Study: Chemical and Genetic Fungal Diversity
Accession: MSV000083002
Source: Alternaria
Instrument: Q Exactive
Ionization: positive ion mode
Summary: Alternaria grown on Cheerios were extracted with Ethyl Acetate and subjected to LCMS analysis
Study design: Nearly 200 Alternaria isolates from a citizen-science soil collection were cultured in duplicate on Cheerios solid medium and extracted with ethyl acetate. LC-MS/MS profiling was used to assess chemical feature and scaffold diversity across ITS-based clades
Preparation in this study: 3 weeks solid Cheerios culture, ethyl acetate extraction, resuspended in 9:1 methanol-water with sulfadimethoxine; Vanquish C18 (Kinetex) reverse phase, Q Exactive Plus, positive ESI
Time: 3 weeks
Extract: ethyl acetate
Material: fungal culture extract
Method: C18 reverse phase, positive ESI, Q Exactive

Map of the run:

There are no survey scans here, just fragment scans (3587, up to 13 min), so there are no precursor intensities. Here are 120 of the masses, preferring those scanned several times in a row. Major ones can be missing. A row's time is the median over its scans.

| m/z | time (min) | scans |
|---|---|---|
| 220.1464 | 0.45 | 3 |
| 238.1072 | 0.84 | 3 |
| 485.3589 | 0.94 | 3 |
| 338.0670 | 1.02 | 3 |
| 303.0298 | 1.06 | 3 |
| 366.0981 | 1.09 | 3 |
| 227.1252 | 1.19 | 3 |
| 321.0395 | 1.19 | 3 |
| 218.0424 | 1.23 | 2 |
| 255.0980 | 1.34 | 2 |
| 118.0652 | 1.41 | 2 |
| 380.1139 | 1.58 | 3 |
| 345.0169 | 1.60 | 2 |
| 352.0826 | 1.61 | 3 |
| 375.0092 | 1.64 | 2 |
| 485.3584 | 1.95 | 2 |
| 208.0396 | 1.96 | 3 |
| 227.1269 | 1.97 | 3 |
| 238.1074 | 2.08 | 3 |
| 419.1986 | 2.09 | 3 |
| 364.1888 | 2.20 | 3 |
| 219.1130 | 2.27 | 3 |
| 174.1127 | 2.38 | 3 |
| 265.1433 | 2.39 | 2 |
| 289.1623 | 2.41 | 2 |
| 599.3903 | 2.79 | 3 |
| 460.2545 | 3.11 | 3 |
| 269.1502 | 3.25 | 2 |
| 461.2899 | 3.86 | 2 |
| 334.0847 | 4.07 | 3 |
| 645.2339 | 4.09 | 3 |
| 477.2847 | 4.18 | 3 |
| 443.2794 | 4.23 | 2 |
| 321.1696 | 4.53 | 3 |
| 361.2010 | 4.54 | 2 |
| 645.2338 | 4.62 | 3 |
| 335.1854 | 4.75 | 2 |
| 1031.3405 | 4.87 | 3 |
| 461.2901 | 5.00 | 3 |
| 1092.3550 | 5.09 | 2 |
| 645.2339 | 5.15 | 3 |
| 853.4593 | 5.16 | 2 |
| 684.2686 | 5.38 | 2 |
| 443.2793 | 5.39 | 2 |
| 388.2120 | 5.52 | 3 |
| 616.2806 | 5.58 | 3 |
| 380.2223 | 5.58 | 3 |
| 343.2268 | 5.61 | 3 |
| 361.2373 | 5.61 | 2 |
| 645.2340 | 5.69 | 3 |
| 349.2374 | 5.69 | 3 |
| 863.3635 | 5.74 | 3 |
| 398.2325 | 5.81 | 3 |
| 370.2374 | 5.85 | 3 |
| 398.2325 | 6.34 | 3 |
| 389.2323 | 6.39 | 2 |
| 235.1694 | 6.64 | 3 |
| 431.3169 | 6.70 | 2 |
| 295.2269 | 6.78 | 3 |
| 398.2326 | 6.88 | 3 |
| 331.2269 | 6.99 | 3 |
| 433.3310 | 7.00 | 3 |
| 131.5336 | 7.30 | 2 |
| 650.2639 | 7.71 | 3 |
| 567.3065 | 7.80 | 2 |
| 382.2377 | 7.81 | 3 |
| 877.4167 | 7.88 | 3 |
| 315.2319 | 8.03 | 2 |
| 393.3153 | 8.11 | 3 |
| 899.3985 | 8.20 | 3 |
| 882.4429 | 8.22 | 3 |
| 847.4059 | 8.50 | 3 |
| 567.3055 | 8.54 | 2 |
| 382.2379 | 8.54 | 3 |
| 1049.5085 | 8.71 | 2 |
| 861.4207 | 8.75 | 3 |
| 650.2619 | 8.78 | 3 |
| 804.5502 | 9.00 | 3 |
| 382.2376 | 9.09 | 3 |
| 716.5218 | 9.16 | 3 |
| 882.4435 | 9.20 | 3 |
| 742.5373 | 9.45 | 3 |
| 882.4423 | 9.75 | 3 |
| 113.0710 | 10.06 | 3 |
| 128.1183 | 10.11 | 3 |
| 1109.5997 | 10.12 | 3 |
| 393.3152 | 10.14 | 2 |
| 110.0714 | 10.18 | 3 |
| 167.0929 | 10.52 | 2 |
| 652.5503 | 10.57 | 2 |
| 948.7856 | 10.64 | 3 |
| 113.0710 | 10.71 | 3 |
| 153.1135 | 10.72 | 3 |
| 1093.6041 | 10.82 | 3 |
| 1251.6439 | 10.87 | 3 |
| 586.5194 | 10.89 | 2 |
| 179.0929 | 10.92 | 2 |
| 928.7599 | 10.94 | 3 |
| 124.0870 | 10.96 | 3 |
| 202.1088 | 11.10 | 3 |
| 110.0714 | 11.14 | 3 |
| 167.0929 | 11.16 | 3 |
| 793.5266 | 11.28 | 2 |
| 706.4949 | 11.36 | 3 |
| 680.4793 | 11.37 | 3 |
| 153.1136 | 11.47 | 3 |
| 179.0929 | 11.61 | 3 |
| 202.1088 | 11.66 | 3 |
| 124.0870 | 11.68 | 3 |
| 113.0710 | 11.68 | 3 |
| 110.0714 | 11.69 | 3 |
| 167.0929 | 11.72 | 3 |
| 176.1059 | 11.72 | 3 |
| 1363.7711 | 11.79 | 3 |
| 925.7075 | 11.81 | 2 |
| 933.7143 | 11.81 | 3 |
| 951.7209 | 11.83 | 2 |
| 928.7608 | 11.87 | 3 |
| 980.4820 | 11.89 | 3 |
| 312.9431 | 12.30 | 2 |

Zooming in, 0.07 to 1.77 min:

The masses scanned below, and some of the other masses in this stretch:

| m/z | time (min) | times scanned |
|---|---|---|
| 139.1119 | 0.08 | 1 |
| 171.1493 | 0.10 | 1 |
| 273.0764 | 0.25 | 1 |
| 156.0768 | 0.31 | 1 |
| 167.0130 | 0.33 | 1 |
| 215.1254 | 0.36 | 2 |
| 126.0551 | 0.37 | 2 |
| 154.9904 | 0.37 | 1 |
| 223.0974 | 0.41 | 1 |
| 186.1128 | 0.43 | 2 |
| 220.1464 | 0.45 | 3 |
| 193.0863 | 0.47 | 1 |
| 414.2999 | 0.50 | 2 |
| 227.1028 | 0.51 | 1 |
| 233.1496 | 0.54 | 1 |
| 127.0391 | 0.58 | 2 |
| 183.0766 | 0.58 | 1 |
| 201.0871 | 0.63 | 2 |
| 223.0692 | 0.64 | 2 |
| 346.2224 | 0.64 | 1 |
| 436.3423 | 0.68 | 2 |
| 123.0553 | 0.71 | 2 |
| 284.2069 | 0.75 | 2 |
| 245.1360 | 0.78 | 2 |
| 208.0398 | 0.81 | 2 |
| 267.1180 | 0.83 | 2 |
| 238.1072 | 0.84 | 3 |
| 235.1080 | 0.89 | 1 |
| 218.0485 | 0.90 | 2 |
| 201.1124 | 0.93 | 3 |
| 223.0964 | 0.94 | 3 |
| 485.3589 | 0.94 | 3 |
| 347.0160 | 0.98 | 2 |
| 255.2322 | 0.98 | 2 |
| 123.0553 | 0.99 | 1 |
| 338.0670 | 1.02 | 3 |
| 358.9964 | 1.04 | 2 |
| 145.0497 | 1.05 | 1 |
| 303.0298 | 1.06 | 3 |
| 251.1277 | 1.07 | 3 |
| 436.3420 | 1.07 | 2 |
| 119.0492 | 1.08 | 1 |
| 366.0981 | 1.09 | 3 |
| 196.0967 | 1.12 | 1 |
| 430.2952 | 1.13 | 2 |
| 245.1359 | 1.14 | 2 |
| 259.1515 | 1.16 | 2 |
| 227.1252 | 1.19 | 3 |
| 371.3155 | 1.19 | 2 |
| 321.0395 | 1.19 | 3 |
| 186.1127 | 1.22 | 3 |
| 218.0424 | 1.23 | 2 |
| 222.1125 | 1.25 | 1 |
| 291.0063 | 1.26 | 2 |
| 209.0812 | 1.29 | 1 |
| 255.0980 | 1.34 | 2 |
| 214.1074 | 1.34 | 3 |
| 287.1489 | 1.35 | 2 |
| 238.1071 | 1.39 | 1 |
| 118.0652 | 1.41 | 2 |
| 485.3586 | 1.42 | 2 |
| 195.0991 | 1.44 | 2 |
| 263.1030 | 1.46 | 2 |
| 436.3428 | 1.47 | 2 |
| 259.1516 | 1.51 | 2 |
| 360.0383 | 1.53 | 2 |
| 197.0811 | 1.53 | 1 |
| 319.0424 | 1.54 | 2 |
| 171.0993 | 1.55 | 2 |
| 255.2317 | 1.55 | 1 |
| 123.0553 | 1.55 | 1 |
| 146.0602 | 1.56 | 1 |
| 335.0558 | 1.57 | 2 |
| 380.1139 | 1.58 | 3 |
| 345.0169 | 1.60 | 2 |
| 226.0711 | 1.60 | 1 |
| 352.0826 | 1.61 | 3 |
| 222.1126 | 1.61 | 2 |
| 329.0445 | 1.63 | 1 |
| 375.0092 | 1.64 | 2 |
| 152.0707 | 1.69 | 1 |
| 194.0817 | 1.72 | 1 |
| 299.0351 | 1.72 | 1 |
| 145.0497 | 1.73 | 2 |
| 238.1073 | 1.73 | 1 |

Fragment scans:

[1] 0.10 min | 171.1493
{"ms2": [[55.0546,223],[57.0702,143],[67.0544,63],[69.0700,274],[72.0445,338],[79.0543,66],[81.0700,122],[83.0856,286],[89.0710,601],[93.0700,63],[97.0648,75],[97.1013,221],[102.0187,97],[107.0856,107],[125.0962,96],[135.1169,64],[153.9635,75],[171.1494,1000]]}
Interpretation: Likely formula C9H18N2O ([M+H]+, ion C9H19N2O+). A better scan would help confirm this. (p = 0.86).
Possible structures for C9H18N2O [M+H]+ (probability):
  0.36 3-Cyclohexyl-1,1-dimethylurea, CN(C)C(=O)NC1CCCCC1
  0.64 not listed
Fragment ions:
  m/z 171.1494 precursor
  m/z 125.0962 C8H13O+ (CH6N2 lost)
  m/z 107.0856 C8H11+
  m/z 97.1013 C7H13+ (C2H6N2O lost)
  m/z 97.0648 C6H9O+ (C3H10N2 lost)
  m/z 93.0700 C7H9+
  m/z 89.0710 C3H9N2O+ (C6H10 lost)
  m/z 83.0856 C6H11+ (C3H8N2O lost)
  m/z 81.0700 C6H9+ (C3H10N2O lost)
  m/z 79.0543 C6H7+
  m/z 72.0445 C3H6NO+ (C6H13N lost)
  m/z 69.0700 C5H9+ (C4H10N2O lost)
  m/z 67.0544 C5H7+ (C4H12N2O lost)
  m/z 57.0702 C4H9+ (C5H10N2O lost)
  m/z 55.0546 C4H7+ (C5H12N2O lost)

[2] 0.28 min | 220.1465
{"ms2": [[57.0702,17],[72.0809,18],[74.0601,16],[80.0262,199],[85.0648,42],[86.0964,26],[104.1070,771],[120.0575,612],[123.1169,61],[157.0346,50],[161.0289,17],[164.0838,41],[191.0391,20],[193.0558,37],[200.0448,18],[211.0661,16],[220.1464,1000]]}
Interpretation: Likely formula C11H22ClNO ([M+H]+, ion C11H23ClNO+). (p = 0.73).
Possible structures for C11H22ClNO [M+H]+ (probability):
  0.16 CC1(C)CC(O)CC(C)(C)N1CCCl (in silico)
  0.84 not listed
Fragment ions:
  m/z 220.1464 precursor
  m/z 164.0838 C7H15ClNO+ (C4H8 lost)
  m/z 123.1169 C9H15+
  m/z 120.0575 C5H11ClN+ (C6H12O lost)
  m/z 104.1070 C5H14NO+ (C6H9Cl lost)
  m/z 85.0648 C5H9O+ (C6H14ClN lost)
  m/z 80.0262 C2H7ClN+ (C9H16O lost)

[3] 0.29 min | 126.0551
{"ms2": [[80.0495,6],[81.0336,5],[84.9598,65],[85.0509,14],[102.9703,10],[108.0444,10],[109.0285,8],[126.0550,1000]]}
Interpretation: Likely formula C6H7NO2 ([M+H]+, ion C6H8NO2+).

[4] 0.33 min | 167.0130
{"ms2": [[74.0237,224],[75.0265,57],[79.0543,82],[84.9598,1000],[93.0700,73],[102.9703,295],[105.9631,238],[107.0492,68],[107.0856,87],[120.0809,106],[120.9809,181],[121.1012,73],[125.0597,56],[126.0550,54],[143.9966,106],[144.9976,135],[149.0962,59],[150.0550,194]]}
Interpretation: Reads as inorganic or metal-containing ion. A better scan would help confirm this. (p = 0.77)

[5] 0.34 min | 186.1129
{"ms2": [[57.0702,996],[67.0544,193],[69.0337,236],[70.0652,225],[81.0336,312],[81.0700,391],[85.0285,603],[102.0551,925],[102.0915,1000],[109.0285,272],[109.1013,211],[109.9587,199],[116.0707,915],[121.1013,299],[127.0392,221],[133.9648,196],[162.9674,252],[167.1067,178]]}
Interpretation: Likely formula C9H15NO3 ([M+H]+, ion C9H16NO3+). (p = 0.77).
Possible structures for C9H15NO3 [M+H]+ (probability):
  0.07 CC(=O)CC(=O)NC(=O)CC(C)C (in silico)
  0.06 2-methyl-N-(3-oxobutanoyl)butanamide, CCC(C)C(=O)NC(=O)CC(C)=O
  0.04 N-(3-oxobutanoyl)pentanamide, CCCCC(=O)NC(=O)CC(C)=O
  0.83 not listed
Fragment ions:
  m/z 127.0392 C6H7O3+ (C3H9N lost)
  m/z 116.0707 C5H10NO2+ (C4H6O lost)
  m/z 109.1013 C8H13+ (CH3NO3 lost)
  m/z 109.0285 C6H5O2+
  m/z 102.0915 C5H12NO+ (C4H4O2 lost)
  m/z 102.0551 C4H8NO2+ (C5H8O lost)
  m/z 85.0285 C4H5O2+ (C5H11NO lost)
  m/z 81.0700 C6H9+ (C3H7NO3 lost)
  m/z 81.0336 C5H5O+ (C4H11NO2 lost)
  m/z 70.0652 C4H8N+ (C5H8O3 lost)
  m/z 69.0337 C4H5O+ (C5H11NO2 lost)
  m/z 67.0544 C5H7+ (C4H9NO3 lost)
  m/z 57.0702 C4H9+ (C5H7NO3 lost)

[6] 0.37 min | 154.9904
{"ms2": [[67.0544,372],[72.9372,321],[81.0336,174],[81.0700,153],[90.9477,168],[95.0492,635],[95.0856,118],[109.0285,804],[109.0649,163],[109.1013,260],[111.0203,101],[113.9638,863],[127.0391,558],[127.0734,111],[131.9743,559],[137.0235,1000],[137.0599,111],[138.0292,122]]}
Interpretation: Likely iron adduct ion: FeC4H7N2O+. (p = 0.93)

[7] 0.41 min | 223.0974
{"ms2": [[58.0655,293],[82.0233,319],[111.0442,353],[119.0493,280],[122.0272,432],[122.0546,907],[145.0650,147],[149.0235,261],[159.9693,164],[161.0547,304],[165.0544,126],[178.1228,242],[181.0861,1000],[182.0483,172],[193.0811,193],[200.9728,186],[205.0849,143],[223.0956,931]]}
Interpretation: Likely formula C12H14O4 ([M+H]+, ion C12H15O4+).

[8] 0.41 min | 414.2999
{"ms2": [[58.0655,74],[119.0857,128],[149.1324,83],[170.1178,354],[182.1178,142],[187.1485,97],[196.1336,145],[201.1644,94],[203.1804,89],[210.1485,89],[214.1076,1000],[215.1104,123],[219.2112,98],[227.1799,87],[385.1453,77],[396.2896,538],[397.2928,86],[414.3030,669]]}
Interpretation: Mass differences fit H2O to 396.2896. Small ions: 170.1178 C9H16NO2+, 149.1324 C11H17+, 119.0857 C9H11+, 58.0655 C3H8N+.

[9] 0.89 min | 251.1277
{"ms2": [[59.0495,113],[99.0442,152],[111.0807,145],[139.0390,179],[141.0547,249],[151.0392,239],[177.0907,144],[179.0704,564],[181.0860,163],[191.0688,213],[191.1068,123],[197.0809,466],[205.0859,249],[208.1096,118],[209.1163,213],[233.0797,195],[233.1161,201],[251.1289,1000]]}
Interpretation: Ion C14H19O4+; neutral C14H18O4, RDBE 6; structure open.
Fragment ions:
  m/z 251.1289 precursor
  m/z 208.1096 C12H16O3+•
  m/z 205.0859 C12H13O3+ (C2H6O lost)
  m/z 197.0809 C10H13O4+ (C4H6 lost)
  m/z 191.1068 C12H15O2+ (C2H4O2 lost)
  m/z 181.0860 C10H13O3+ (C4H6O lost)
  m/z 179.0704 C10H11O3+ (C4H8O lost)
  m/z 177.0907 C11H13O2+ (C3H6O2 lost)
  m/z 151.0392 C8H7O3+ (C6H12O lost)
  m/z 141.0547 C7H9O3+ (C7H10O lost)
  m/z 139.0390 C7H7O3+ (C7H12O lost)
  m/z 111.0807 C7H11O+ (C7H8O3 lost)
  m/z 99.0442 C5H7O2+ (C9H12O2 lost)
  m/z 59.0495 C3H7O+ (C11H12O3 lost)

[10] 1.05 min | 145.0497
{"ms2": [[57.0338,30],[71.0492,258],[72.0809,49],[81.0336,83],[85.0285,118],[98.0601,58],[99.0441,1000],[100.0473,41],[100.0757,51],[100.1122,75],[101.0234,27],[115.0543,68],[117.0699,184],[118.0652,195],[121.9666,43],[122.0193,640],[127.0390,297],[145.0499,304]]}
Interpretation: The ion is C6H9O4+. (p = 1.00).
Fragment ions:
  m/z 145.0499 precursor
  m/z 127.0390 C6H7O3+ (H2O lost)
  m/z 99.0441 C5H7O2+ (CH2O2 lost)
  m/z 85.0285 C4H5O2+ (C2H4O2 lost)
  m/z 81.0336 C5H5O+ (CH2O2 + H2O lost)
  m/z 71.0492 C4H7O+ (C2H2O3 lost)

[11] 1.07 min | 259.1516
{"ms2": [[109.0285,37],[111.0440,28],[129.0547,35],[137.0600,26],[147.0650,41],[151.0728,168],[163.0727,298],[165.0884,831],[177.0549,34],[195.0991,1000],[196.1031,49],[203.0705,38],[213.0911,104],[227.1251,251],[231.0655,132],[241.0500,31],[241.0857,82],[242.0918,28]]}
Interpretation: Likely formula C9H18N6O3 ([M+H]+, ion C9H19N6O3+). (p = 0.94).
Possible structures for C9H18N6O3 [M+H]+ (probability):
  0.45 COCNc1nc(NCOC)nc(NCOC)n1
  0.24 COCNc1nc(N)nc(N(COC)COC)n1
  0.31 not listed
Fragment ions:
  m/z 227.1251 C8H15N6O2+ (CH4O lost)
  m/z 195.0991 C7H11N6O+
  m/z 165.0884 C6H9N6+
  m/z 163.0727 C6H7N6+

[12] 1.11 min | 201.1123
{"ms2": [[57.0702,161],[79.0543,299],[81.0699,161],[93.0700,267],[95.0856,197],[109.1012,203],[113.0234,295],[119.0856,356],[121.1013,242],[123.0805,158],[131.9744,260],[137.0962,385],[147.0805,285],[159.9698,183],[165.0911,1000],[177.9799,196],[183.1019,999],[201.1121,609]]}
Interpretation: The ion is C10H17O4+. (p = 1.00).
Fragment ions:
  m/z 201.1121 precursor
  m/z 183.1019 C10H15O3+ (H2O lost)
  m/z 165.0911 C10H13O2+ (2 H2O lost)
  m/z 147.0805 C10H11O+ (3 H2O lost)
  m/z 137.0962 C9H13O+ (CH2O2 + H2O lost)
  m/z 123.0805 C8H11O+ (C2H6O3 lost)
  m/z 121.1013 C9H13+ (CH4O4 lost)
  m/z 119.0856 C9H11+
  m/z 113.0234 C5H5O3+ (C5H12O lost)
  m/z 109.1012 C8H13+ (C2H4O4 lost)
  m/z 95.0856 C7H11+ (C3H6O4 lost)
  m/z 93.0700 C7H9+ (C3H8O4 lost)
  m/z 81.0699 C6H9+ (C4H8O4 lost)
  m/z 79.0543 C6H7+ (C4H10O4 lost)
  m/z 57.0702 C4H9+ (C6H8O4 lost)

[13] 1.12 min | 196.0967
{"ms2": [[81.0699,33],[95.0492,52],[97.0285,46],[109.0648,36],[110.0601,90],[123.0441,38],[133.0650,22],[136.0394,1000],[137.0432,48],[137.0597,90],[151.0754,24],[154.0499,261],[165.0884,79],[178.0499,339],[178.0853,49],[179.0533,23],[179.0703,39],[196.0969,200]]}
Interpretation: The ion is C10H14NO3+. (p = 0.99).
Fragment ions:
  m/z 196.0969 precursor
  m/z 154.0499 C7H8NO3+ (C3H6 lost)
  m/z 137.0597 C8H9O2+ (C2H5NO lost)
  m/z 136.0394 C7H6NO2+ (C3H8O lost)
  m/z 110.0601 C6H8NO+ (C4H6O2 lost)
  m/z 97.0285 C5H5O2+ (C5H9NO lost)
  m/z 95.0492 C6H7O+ (C4H7NO2 lost)

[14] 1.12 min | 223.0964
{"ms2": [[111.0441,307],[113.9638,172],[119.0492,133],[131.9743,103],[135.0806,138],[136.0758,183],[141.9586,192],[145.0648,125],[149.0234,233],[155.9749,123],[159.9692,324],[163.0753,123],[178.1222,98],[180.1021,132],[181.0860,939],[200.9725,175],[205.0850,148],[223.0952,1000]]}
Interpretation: Likely formula C12H14O4 ([M+H]+, ion C12H15O4+). (p = 0.93).
Fragment ions:
  m/z 223.0952 precursor
  m/z 181.0860 C10H13O3+ (C2H2O lost)
  m/z 163.0753 C10H11O2+ (C2H4O2 lost)
  m/z 149.0234 C8H5O3+ (C4H10O lost)
  m/z 145.0648 C10H9O+ (C2H6O3 lost)
  m/z 135.0806 C9H11O+ (C3H4O3 lost)
  m/z 119.0492 C8H7O+ (C4H8O3 lost)
  m/z 111.0441 C6H7O2+ (C6H8O2 lost)

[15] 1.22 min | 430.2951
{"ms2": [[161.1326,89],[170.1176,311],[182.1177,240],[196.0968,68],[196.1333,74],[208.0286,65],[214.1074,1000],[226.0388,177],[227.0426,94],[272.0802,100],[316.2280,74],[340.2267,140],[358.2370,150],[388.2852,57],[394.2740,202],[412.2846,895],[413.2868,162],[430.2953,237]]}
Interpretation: Level 3: C26H39NO4 | [M+H]+ | CCC(C)c1c(O)c(C(=O)C2C3C(C)CC(C)CC3C=CC2C2(C)OC2C)c(O)n1C or isomer.
Fragment ions:
  m/z 430.2953 precursor
  m/z 412.2846 C26H38NO3+ (H2O lost)
  m/z 394.2740 C26H36NO2+ (2 H2O lost)
  m/z 388.2852 C24H38NO3+ (C2H2O lost)
  m/z 358.2370 C22H32NO3+ (C4H8O lost)
  m/z 340.2267 C22H30NO2+ (C4H10O2 lost)
  m/z 316.2280 C20H30NO2+ (C6H10O2 lost)
  m/z 214.1074 C10H16NO4+
  m/z 196.1333 C11H18NO2+
  m/z 196.0968 C10H14NO3+
  m/z 182.1177 C10H16NO2+
  m/z 170.1176 C9H16NO2+
  m/z 161.1326 C12H17+

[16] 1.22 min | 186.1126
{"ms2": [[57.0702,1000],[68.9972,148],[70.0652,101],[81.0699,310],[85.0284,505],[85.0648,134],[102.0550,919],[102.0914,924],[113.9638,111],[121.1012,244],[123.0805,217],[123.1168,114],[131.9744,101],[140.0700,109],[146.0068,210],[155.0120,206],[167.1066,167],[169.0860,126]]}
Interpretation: The ion is C9H16NO3+. (p = 0.96).
Fragment ions:
  m/z 169.0860 C9H13O3+ (NH3 lost)
  m/z 140.0700 C7H10NO2+ (C2H6O lost)
  m/z 123.0805 C8H11O+ (CH5NO2 lost)
  m/z 102.0914 C5H12NO+ (C4H4O2 lost)
  m/z 102.0550 C4H8NO2+ (C5H8O lost)
  m/z 85.0648 C5H9O+ (C4H7NO2 lost)
  m/z 85.0284 C4H5O2+ (C5H11NO lost)
  m/z 81.0699 C6H9+ (C3H7NO3 lost)
  m/z 70.0652 C4H8N+ (C5H8O3 lost)
  m/z 68.9972 C3HO2+ (C6H15NO lost)
  m/z 57.0702 C4H9+ (C5H7NO3 lost)

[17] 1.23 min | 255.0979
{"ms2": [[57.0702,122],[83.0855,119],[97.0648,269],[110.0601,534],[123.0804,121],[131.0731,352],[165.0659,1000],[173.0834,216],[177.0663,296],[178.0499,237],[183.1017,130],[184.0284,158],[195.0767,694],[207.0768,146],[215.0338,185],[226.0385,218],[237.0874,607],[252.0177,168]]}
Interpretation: The ion is C11H15N2O5+. (p = 1.00). Class: Benzene and substituted derivatives.
Fragment ions:
  m/z 237.0874 C11H13N2O4+ (H2O lost)
  m/z 207.0768 C10H11N2O3+ (CH4O2 lost)
  m/z 195.0767 C9H11N2O3+ (C2H4O2 lost)
  m/z 183.1017 C10H15O3+ (CN2O2 lost)
  m/z 178.0499 C9H8NO3+ (C2H7NO2 lost)
  m/z 177.0663 C9H9N2O2+ (C2H6O3 lost)
  m/z 165.0659 C8H9N2O2+ (C3H6O3 lost)
  m/z 131.0731 C9H9N+•
  m/z 123.0804 C8H11O+ (C3H4N2O4 lost)
  m/z 110.0601 C6H8NO+ (C5H7NO4 lost)
  m/z 97.0648 C6H9O+ (C5H6N2O4 lost)
  m/z 83.0855 C6H11+ (C5H4N2O5 lost)
  m/z 57.0702 C4H9+ (C7H6N2O5 lost)

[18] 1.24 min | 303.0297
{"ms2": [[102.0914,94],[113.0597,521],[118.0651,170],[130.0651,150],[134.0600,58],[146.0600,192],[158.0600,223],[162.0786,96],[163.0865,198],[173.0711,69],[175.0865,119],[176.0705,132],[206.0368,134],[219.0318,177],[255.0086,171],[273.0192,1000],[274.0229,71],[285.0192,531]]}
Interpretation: Likely formula C12H12Cl2N2O3 ([M+H]+, ion C12H13Cl2N2O3+). (p = 0.92).
Fragment ions:
  m/z 285.0192 C12H11Cl2N2O2+ (H2O lost)
  m/z 273.0192 C11H11Cl2N2O2+ (CH2O lost)
  m/z 255.0086 C11H9Cl2N2O+ (CH4O2 lost)
  m/z 219.0318 C11H8ClN2O+
  m/z 206.0368 C11H9ClNO+ (CH4ClNO2 lost)
  m/z 176.0705 C10H10NO2+ (C2H3Cl2NO lost)
  m/z 175.0865 C10H11N2O+ (C2H2Cl2O2 lost)
  m/z 173.0711 C10H9N2O+ (C2H4Cl2O2 lost)
  m/z 163.0865 C9H11N2O+ (C3H2Cl2O2 lost)
  m/z 158.0600 C10H8NO+ (C2H5Cl2NO2 lost)
  m/z 146.0600 C9H8NO+ (C3H5Cl2NO2 lost)
  m/z 134.0600 C8H8NO+ (C4H5Cl2NO2 lost)
  m/z 130.0651 C9H8N+ (C3H5Cl2NO3 lost)
  m/z 118.0651 C8H8N+ (C4H5Cl2NO3 lost)
  m/z 113.0597 C6H9O2+ (C6H4Cl2N2O lost)

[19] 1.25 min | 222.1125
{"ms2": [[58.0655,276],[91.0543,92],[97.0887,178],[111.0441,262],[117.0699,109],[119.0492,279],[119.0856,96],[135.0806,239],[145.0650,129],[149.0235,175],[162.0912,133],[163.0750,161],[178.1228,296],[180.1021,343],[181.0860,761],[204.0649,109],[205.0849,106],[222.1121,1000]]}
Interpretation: The ion is C12H16NO3+. (p = 0.99).
Fragment ions:
  m/z 222.1121 precursor
  m/z 181.0860 C10H13O3+ (C2H3N lost)
  m/z 180.1021 C10H14NO2+ (C2H2O lost)
  m/z 178.1228 C11H16NO+ (CO2 lost)
  m/z 163.0750 C10H11O2+ (C2H5NO lost)
  m/z 162.0912 C10H12NO+ (C2H4O2 lost)
  m/z 149.0235 C8H5O3+ (C4H11N lost)
  m/z 145.0650 C10H9O+ (C2H7NO2 lost)
  m/z 135.0806 C9H11O+ (C3H5NO2 lost)
  m/z 119.0856 C9H11+ (C3H5NO3 lost)
  m/z 119.0492 C8H7O+ (C4H9NO2 lost)
  m/z 117.0699 C9H9+ (C3H7NO3 lost)
  m/z 111.0441 C6H7O2+ (C6H9NO lost)
  m/z 91.0543 C7H7+ (C5H9NO3 lost)
  m/z 58.0655 C3H8N+ (C9H8O3 lost)

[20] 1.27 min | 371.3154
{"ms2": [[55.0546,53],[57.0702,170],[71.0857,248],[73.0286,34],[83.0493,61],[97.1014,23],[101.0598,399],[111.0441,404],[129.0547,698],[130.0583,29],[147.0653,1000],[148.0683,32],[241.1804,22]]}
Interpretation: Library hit: Di(2-ethylhexyl) adipate; C22H42O4; [M+H]+; CCCCC(CC)COC(=O)CCCCC(=O)OCC(CC)CCCC. (Lipids and lipid-like molecules > Fatty Acyls).
Fragment ions:
  m/z 241.1804 C14H25O3+ (piece *C(=O)CCCCC(=O)OCC(CC)CCCC)
  m/z 147.0653 C6H11O4+
  m/z 129.0547 C6H9O3+
  m/z 111.0441 C6H7O2+
  m/z 101.0598 C5H9O2+
  m/z 71.0857 C5H11+
  m/z 57.0702 C4H9+ (piece *CCCC)
  m/z 55.0546 C4H7+

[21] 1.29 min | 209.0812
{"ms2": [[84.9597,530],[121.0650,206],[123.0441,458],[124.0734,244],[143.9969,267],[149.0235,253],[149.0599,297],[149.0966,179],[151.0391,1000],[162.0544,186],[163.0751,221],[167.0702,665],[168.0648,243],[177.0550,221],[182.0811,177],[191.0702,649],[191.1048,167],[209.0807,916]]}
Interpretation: Level 4: C11H13O4+.
Fragment ions:
  m/z 209.0807 precursor
  m/z 191.0702 C11H11O3+ (H2O lost)
  m/z 177.0550 C10H9O3+ (CH4O lost)
  m/z 167.0702 C9H11O3+ (C2H2O lost)
  m/z 163.0751 C10H11O2+ (CH2O2 lost)
  m/z 151.0391 C8H7O3+ (C3H6O lost)
  m/z 149.0599 C9H9O2+ (C2H4O2 lost)
  m/z 149.0235 C8H5O3+ (C3H8O lost)
  m/z 123.0441 C7H7O2+ (C4H6O2 lost)
  m/z 121.0650 C8H9O+ (C3H4O3 lost)

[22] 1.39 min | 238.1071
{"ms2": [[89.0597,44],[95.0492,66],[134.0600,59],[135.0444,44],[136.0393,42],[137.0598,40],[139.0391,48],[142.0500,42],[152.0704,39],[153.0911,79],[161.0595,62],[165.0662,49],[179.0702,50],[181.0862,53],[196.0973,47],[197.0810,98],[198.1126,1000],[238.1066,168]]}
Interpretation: Best ion formula, uncertain: C12H16NO4+. (p = 0.64).
Fragment ions:
  m/z 238.1066 precursor
  m/z 197.0810 C10H13O4+ (C2H3N lost)
  m/z 196.0973 C10H14NO3+ (C2H2O lost)
  m/z 181.0862 C10H13O3+ (C2H3NO lost)
  m/z 179.0702 C10H11O3+ (C2H5NO lost)
  m/z 161.0595 C10H9O2+ (C2H7NO2 lost)
  m/z 153.0911 C9H13O2+ (C3H3NO2 lost)
  m/z 142.0500 C6H8NO3+ (C6H8O lost)
  m/z 139.0391 C7H7O3+ (C5H9NO lost)
  m/z 136.0393 C7H6NO2+ (C5H10O2 lost)
  m/z 135.0444 C8H7O2+ (C4H9NO2 lost)
  m/z 134.0600 C8H8NO+ (C4H8O3 lost)
  m/z 95.0492 C6H7O+ (C6H9NO3 lost)
  m/z 89.0597 C4H9O2+ (C8H7NO2 lost)

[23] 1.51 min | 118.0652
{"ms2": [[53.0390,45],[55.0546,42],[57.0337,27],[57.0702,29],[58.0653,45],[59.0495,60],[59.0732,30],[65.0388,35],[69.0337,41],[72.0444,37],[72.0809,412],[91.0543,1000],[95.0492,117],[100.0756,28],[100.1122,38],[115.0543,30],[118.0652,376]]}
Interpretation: The ion is C8H8N+. (p = 1.00).
Fragment ions:
  m/z 118.0652 precursor
  m/z 91.0543 C7H7+ (HCN lost)
  m/z 53.0390 C4H5+ (C4H3N lost)

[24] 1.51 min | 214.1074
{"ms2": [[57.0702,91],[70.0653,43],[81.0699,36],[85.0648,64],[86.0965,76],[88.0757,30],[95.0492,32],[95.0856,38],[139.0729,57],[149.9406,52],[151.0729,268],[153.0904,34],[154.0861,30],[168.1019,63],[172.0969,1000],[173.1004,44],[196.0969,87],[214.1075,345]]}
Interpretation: The ion is C10H16NO4+. (p = 1.00).
Fragment ions:
  m/z 214.1075 precursor
  m/z 196.0969 C10H14NO3+ (H2O lost)
  m/z 172.0969 C8H14NO3+ (C2H2O lost)
  m/z 168.1019 C9H14NO2+ (CH2O2 lost)
  m/z 86.0965 C5H12N+ (C5H4O4 lost)
  m/z 85.0648 C5H9O+ (C5H7NO3 lost)
  m/z 70.0653 C4H8N+ (C6H8O4 lost)
  m/z 57.0702 C4H9+ (C6H7NO4 lost)

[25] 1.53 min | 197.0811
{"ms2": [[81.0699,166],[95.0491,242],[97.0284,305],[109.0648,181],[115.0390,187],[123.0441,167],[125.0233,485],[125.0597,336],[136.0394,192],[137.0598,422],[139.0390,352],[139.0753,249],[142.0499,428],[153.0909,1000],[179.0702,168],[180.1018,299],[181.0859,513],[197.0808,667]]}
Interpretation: The ion is C10H13O4+. (p = 0.99).
Fragment ions:
  m/z 197.0808 precursor
  m/z 179.0702 C10H11O3+ (H2O lost)
  m/z 153.0909 C9H13O2+ (CO2 lost)
  m/z 139.0753 C8H11O2+ (C2H2O2 lost)
  m/z 139.0390 C7H7O3+ (C3H6O lost)
  m/z 137.0598 C8H9O2+ (C2H4O2 lost)
  m/z 125.0597 C7H9O2+ (C3H4O2 lost)
  m/z 125.0233 C6H5O3+ (C4H8O lost)
  m/z 123.0441 C7H7O2+ (C3H6O2 lost)
  m/z 115.0390 C5H7O3+ (C5H6O lost)
  m/z 109.0648 C7H9O+ (C3H4O3 lost)
  m/z 97.0284 C5H5O2+ (C5H8O2 lost)
  m/z 95.0491 C6H7O+ (C4H6O3 lost)
  m/z 81.0699 C6H9+ (C4H4O4 lost)

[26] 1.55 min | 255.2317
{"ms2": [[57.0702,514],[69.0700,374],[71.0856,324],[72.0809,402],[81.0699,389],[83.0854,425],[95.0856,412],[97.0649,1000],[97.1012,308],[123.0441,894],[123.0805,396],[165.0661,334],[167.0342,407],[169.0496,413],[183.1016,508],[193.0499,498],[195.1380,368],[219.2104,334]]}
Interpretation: The ion is C16H31O2+. (p = 1.00).
Fragment ions:
  m/z 219.2104 C16H27+ (2 H2O lost)
  m/z 123.0805 C8H11O+
  m/z 97.1012 C7H13+ (C9H18O2 lost)
  m/z 97.0649 C6H9O+ (C10H22O lost)
  m/z 95.0856 C7H11+ (C9H20O2 lost)
  m/z 83.0854 C6H11+ (C10H20O2 lost)
  m/z 81.0699 C6H9+ (C10H22O2 lost)
  m/z 71.0856 C5H11+ (C11H20O2 lost)
  m/z 69.0700 C5H9+ (C11H22O2 lost)
  m/z 57.0702 C4H9+ (C12H22O2 lost)

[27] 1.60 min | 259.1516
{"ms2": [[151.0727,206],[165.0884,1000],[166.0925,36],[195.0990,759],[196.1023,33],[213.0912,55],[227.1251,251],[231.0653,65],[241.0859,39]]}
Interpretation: Likely formula C9H18N6O3 ([M+H]+, ion C9H19N6O3+). (p = 0.97). Class: Triazines.
Possible structures for C9H18N6O3 [M+H]+ (probability):
  0.45 COCNc1nc(NCOC)nc(NCOC)n1
  0.24 COCNc1nc(N)nc(N(COC)COC)n1
  0.31 not listed
Fragment ions:
  m/z 227.1251 C8H15N6O2+ (CH4O lost)
  m/z 195.0990 C7H11N6O+
  m/z 165.0884 C6H9N6+

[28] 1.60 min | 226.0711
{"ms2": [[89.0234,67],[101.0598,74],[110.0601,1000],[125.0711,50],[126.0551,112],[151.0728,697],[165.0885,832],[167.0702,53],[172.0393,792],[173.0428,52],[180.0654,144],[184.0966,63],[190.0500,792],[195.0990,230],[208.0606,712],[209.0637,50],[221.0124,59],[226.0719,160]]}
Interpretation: Likely formula C10H11NO5 ([M+H]+, ion C10H12NO5+). (p = 0.99).
Possible structures for C10H11NO5 [M+H]+ (probability):
  0.07 O=C(O)CC(O)C(=O)Nc1ccccc1O (in silico)
  0.03 O=C(CC(O)C(=O)O)Nc1ccccc1O (in silico)
  0.90 not listed
Fragment ions:
  m/z 226.0719 precursor
  m/z 208.0606 C10H10NO4+ (H2O lost)
  m/z 190.0500 C10H8NO3+ (2 H2O lost)
  m/z 180.0654 C9H10NO3+ (CH2O2 lost)
  m/z 172.0393 C10H6NO2+ (3 H2O lost)
  m/z 167.0702 C9H11O3+ (CHNO2 lost)
  m/z 126.0551 C6H8NO2+ (C4H4O3 lost)
  m/z 110.0601 C6H8NO+ (C4H4O4 lost)
  m/z 101.0598 C5H9O2+ (C5H3NO3 lost)
  m/z 89.0234 C3H5O3+ (C7H7NO2 lost)

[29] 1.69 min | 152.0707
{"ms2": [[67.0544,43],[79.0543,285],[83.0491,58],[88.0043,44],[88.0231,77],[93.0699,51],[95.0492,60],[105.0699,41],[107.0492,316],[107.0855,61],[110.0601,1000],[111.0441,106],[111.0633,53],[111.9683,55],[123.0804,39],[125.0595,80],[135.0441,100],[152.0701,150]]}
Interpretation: The ion is C8H10NO2+. (p = 1.00).
Fragment ions:
  m/z 152.0701 precursor
  m/z 135.0441 C8H7O2+ (NH3 lost)
  m/z 125.0595 C7H9O2+ (HCN lost)
  m/z 111.0441 C6H7O2+ (C2H3N lost)
  m/z 110.0601 C6H8NO+ (C2H2O lost)
  m/z 107.0492 C7H7O+ (CH3NO lost)
  m/z 95.0492 C6H7O+ (C2H3NO lost)
  m/z 93.0699 C7H9+ (CHNO2 lost)
  m/z 83.0491 C5H7O+ (C3H3NO lost)
  m/z 79.0543 C6H7+ (C2H3NO2 lost)
  m/z 67.0544 C5H7+ (C3H3NO2 lost)

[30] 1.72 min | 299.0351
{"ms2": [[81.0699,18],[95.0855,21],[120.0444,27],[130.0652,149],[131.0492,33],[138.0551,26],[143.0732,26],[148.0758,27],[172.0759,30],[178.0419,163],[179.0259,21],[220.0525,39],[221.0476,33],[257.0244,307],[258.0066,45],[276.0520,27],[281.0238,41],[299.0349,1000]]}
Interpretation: The ion is C13H13Cl2N2O2+. (p = 0.93).
Fragment ions:
  m/z 299.0349 precursor
  m/z 281.0238 C13H11Cl2N2O+ (H2O lost)
  m/z 257.0244 C11H11Cl2N2O+ (C2H2O lost)
  m/z 221.0476 C11H10ClN2O+ (C2H3ClO lost)
  m/z 220.0525 C12H11ClNO+ (CH2ClNO lost)
  m/z 179.0259 C10H8ClO+ (C3H5ClN2O lost)
  m/z 178.0419 C10H9ClN+ (C3H4ClNO2 lost)
  m/z 172.0759 C11H10NO+ (C2H3Cl2NO lost)
  m/z 148.0758 C9H10NO+ (C4H3Cl2NO lost)
  m/z 138.0551 C7H8NO2+ (C6H5Cl2N lost)
  m/z 131.0492 C9H7O+ (C4H6Cl2N2O lost)
  m/z 130.0652 C9H8N+ (C4H5Cl2NO2 lost)
  m/z 120.0444 C7H6NO+ (C6H7Cl2NO lost)
  m/z 95.0855 C7H11+
  m/z 81.0699 C6H9+

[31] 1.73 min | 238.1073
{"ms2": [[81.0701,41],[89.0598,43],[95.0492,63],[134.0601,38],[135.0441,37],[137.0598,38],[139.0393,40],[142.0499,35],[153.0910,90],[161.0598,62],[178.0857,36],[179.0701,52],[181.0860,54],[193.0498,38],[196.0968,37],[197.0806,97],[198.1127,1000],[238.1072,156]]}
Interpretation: Best ion formula, uncertain: C12H16NO4+. (p = 0.64).
Fragment ions:
  m/z 238.1072 precursor
  m/z 197.0806 C10H13O4+ (C2H3N lost)
  m/z 181.0860 C10H13O3+ (C2H3NO lost)
  m/z 179.0701 C10H11O3+ (C2H5NO lost)
  m/z 161.0598 C10H9O2+ (C2H7NO2 lost)
  m/z 153.0910 C9H13O2+ (C3H3NO2 lost)
  m/z 139.0393 C7H7O3+ (C5H9NO lost)
  m/z 95.0492 C6H7O+ (C6H9NO3 lost)
  m/z 89.0598 C4H9O2+ (C8H7NO2 lost)
  m/z 81.0701 C6H9+ (C6H7NO4 lost)

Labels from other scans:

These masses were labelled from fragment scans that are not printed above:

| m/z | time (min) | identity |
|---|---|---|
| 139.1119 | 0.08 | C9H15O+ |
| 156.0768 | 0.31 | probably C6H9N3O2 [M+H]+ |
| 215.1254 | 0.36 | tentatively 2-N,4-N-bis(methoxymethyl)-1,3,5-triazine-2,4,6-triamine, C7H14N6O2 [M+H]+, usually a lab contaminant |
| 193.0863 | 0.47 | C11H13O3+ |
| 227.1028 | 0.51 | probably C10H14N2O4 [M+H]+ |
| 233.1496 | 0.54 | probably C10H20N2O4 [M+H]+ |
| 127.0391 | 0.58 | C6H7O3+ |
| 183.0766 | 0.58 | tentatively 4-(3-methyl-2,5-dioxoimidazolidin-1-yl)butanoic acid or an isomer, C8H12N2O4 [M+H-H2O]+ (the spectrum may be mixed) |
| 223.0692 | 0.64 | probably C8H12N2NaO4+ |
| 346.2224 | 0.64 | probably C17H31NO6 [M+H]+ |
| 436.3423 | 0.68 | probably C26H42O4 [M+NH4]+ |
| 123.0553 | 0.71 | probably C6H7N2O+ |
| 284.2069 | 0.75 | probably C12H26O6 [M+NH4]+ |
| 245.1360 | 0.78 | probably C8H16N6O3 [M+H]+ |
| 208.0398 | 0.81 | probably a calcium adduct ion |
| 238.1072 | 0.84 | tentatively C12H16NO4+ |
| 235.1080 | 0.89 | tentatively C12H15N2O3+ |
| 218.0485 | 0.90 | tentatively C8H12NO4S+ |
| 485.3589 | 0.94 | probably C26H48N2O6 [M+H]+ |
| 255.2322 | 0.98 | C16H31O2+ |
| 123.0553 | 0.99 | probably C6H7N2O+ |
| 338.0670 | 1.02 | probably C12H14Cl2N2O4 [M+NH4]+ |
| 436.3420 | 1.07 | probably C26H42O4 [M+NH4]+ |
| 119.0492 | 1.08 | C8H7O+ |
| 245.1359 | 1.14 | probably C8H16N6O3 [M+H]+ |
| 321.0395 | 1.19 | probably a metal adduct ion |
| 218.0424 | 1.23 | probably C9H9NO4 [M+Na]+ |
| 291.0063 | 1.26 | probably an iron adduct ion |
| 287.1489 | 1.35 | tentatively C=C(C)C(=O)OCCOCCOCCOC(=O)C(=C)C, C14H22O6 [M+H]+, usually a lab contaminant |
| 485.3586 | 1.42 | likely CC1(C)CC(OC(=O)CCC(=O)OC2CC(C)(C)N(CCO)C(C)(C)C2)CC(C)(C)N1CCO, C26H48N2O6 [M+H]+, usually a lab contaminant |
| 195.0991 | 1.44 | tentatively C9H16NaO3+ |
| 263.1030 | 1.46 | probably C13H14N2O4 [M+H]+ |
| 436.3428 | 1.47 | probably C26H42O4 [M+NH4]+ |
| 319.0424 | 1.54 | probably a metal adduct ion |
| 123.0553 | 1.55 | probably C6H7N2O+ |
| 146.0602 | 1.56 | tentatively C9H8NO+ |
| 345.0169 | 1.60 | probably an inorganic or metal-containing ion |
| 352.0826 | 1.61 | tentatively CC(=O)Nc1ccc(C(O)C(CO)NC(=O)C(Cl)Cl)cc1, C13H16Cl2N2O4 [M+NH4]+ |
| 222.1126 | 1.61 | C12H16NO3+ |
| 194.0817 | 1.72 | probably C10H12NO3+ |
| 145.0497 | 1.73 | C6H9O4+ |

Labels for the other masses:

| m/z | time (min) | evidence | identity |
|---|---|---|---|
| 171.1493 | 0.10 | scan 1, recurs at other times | probably C9H18N2O [M+H]+ (perhaps background, or a peak's tail) |
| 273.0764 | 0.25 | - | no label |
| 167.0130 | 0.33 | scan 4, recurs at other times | probably an inorganic or metal-containing ion (perhaps background, or a peak's tail) |
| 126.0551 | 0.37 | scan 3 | probably C6H7NO2 [M+H]+ |
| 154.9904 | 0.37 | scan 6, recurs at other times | probably an iron adduct ion (perhaps background, or a peak's tail) |
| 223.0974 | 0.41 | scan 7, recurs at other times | probably C12H14O4 [M+H]+ (perhaps background, or a peak's tail) |
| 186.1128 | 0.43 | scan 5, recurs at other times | probably C9H15NO3 [M+H]+ (perhaps background, or a peak's tail) |
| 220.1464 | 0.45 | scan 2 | probably C11H22ClNO [M+H]+ |
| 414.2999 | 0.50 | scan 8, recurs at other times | no label (perhaps background, or a peak's tail) |
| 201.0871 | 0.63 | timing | probably [M+H]+ of the molecule that gives 183.0766 (C8H12N2O4) |
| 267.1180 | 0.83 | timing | probably [M+Na]+ of the molecule that gives 245.1360 (C8H16N6O3) |
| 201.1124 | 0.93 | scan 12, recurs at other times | C10H17O4+ (perhaps background, or a peak's tail) |
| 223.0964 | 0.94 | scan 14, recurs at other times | probably C12H14O4 [M+H]+ (perhaps background, or a peak's tail) |
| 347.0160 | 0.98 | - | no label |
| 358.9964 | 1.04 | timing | probably [M+K]+ of the molecule that gives 338.0670 (C12H14Cl2N2O4) |
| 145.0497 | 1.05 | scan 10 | C6H9O4+ |
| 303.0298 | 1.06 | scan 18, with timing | probably [M+H-H2O]+ of the molecule that gives 338.0670 (C12H14Cl2N2O4) |
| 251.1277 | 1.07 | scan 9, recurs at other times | C14H19O4+ (perhaps background, or a peak's tail) |
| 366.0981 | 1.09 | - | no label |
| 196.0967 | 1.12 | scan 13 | C10H14NO3+ |
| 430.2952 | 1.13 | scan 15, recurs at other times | tentatively CCC(C)c1c(O)c(C(=O)C2C3C(C)CC(C)CC3C=CC2C2(C)OC2C)c(O)n1C or an isomer, C26H39NO4 [M+H]+ (perhaps background, or a peak's tail) |
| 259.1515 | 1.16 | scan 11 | probably C9H18N6O3 [M+H]+ |
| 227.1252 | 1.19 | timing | probably [M+H-H2O]+ of the molecule that gives 245.1359 (C8H16N6O3) |
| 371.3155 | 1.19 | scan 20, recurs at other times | putatively Di(2-ethylhexyl) adipate, C22H42O4 [M+H]+, usually a lab contaminant (perhaps background, or a peak's tail) |
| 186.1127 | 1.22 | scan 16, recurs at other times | C9H16NO3+ (perhaps background, or a peak's tail) |
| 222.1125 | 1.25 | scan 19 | C12H16NO3+ |
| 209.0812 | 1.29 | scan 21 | C11H13O4+ |
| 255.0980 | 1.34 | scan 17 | C11H15N2O5+ |
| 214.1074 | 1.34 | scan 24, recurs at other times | C10H16NO4+ (perhaps background, or a peak's tail) |
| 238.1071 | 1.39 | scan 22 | tentatively C12H16NO4+ |
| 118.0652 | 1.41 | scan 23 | C8H8N+ |
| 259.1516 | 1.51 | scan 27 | probably C9H18N6O3 [M+H]+ |
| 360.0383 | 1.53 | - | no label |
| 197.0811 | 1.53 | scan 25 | C10H13O4+ |
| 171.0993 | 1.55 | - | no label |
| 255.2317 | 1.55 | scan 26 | C16H31O2+ |
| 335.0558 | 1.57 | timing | probably [M+H]+ of the molecule that gives 352.0826 (tentatively CC(=O)Nc1ccc(C(O)C(CO)NC(=O)C(Cl)Cl)cc1) |
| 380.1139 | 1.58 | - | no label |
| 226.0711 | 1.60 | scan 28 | probably C10H11NO5 [M+H]+ |
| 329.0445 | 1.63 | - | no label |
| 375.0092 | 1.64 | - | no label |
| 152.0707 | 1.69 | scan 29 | C8H10NO2+ |
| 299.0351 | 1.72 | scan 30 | C13H13Cl2N2O2+ |
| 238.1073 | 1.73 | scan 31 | tentatively C12H16NO4+ |

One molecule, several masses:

- At 0.58 min, 2 masses probably come from one molecule, tentatively 4-(3-methyl-2,5-dioxoimidazolidin-1-yl)butanoic acid or an isomer (C8H12N2O4): 183.0766 [M+H-H2O]+ and 201.0871 [M+H]+.
- At 0.78 min, 2 masses probably come from one molecule, C8H16N6O3: 245.1360 [M+H]+ and 267.1180 [M+Na]+.
- At 1.02 min, 3 masses probably come from one molecule, C12H14Cl2N2O4: 338.0670 [M+NH4]+, 358.9964 [M+K]+ and 303.0298 [M+H-H2O]+.
- At 1.14 min, 2 masses probably come from one molecule, C8H16N6O3: 245.1359 [M+H]+ and 227.1252 [M+H-H2O]+.
- At 1.61 min, 2 masses probably come from one molecule, tentatively CC(=O)Nc1ccc(C(O)C(CO)NC(=O)C(Cl)Cl)cc1 (C13H16Cl2N2O4): 352.0826 [M+NH4]+ and 335.0558 [M+H]+.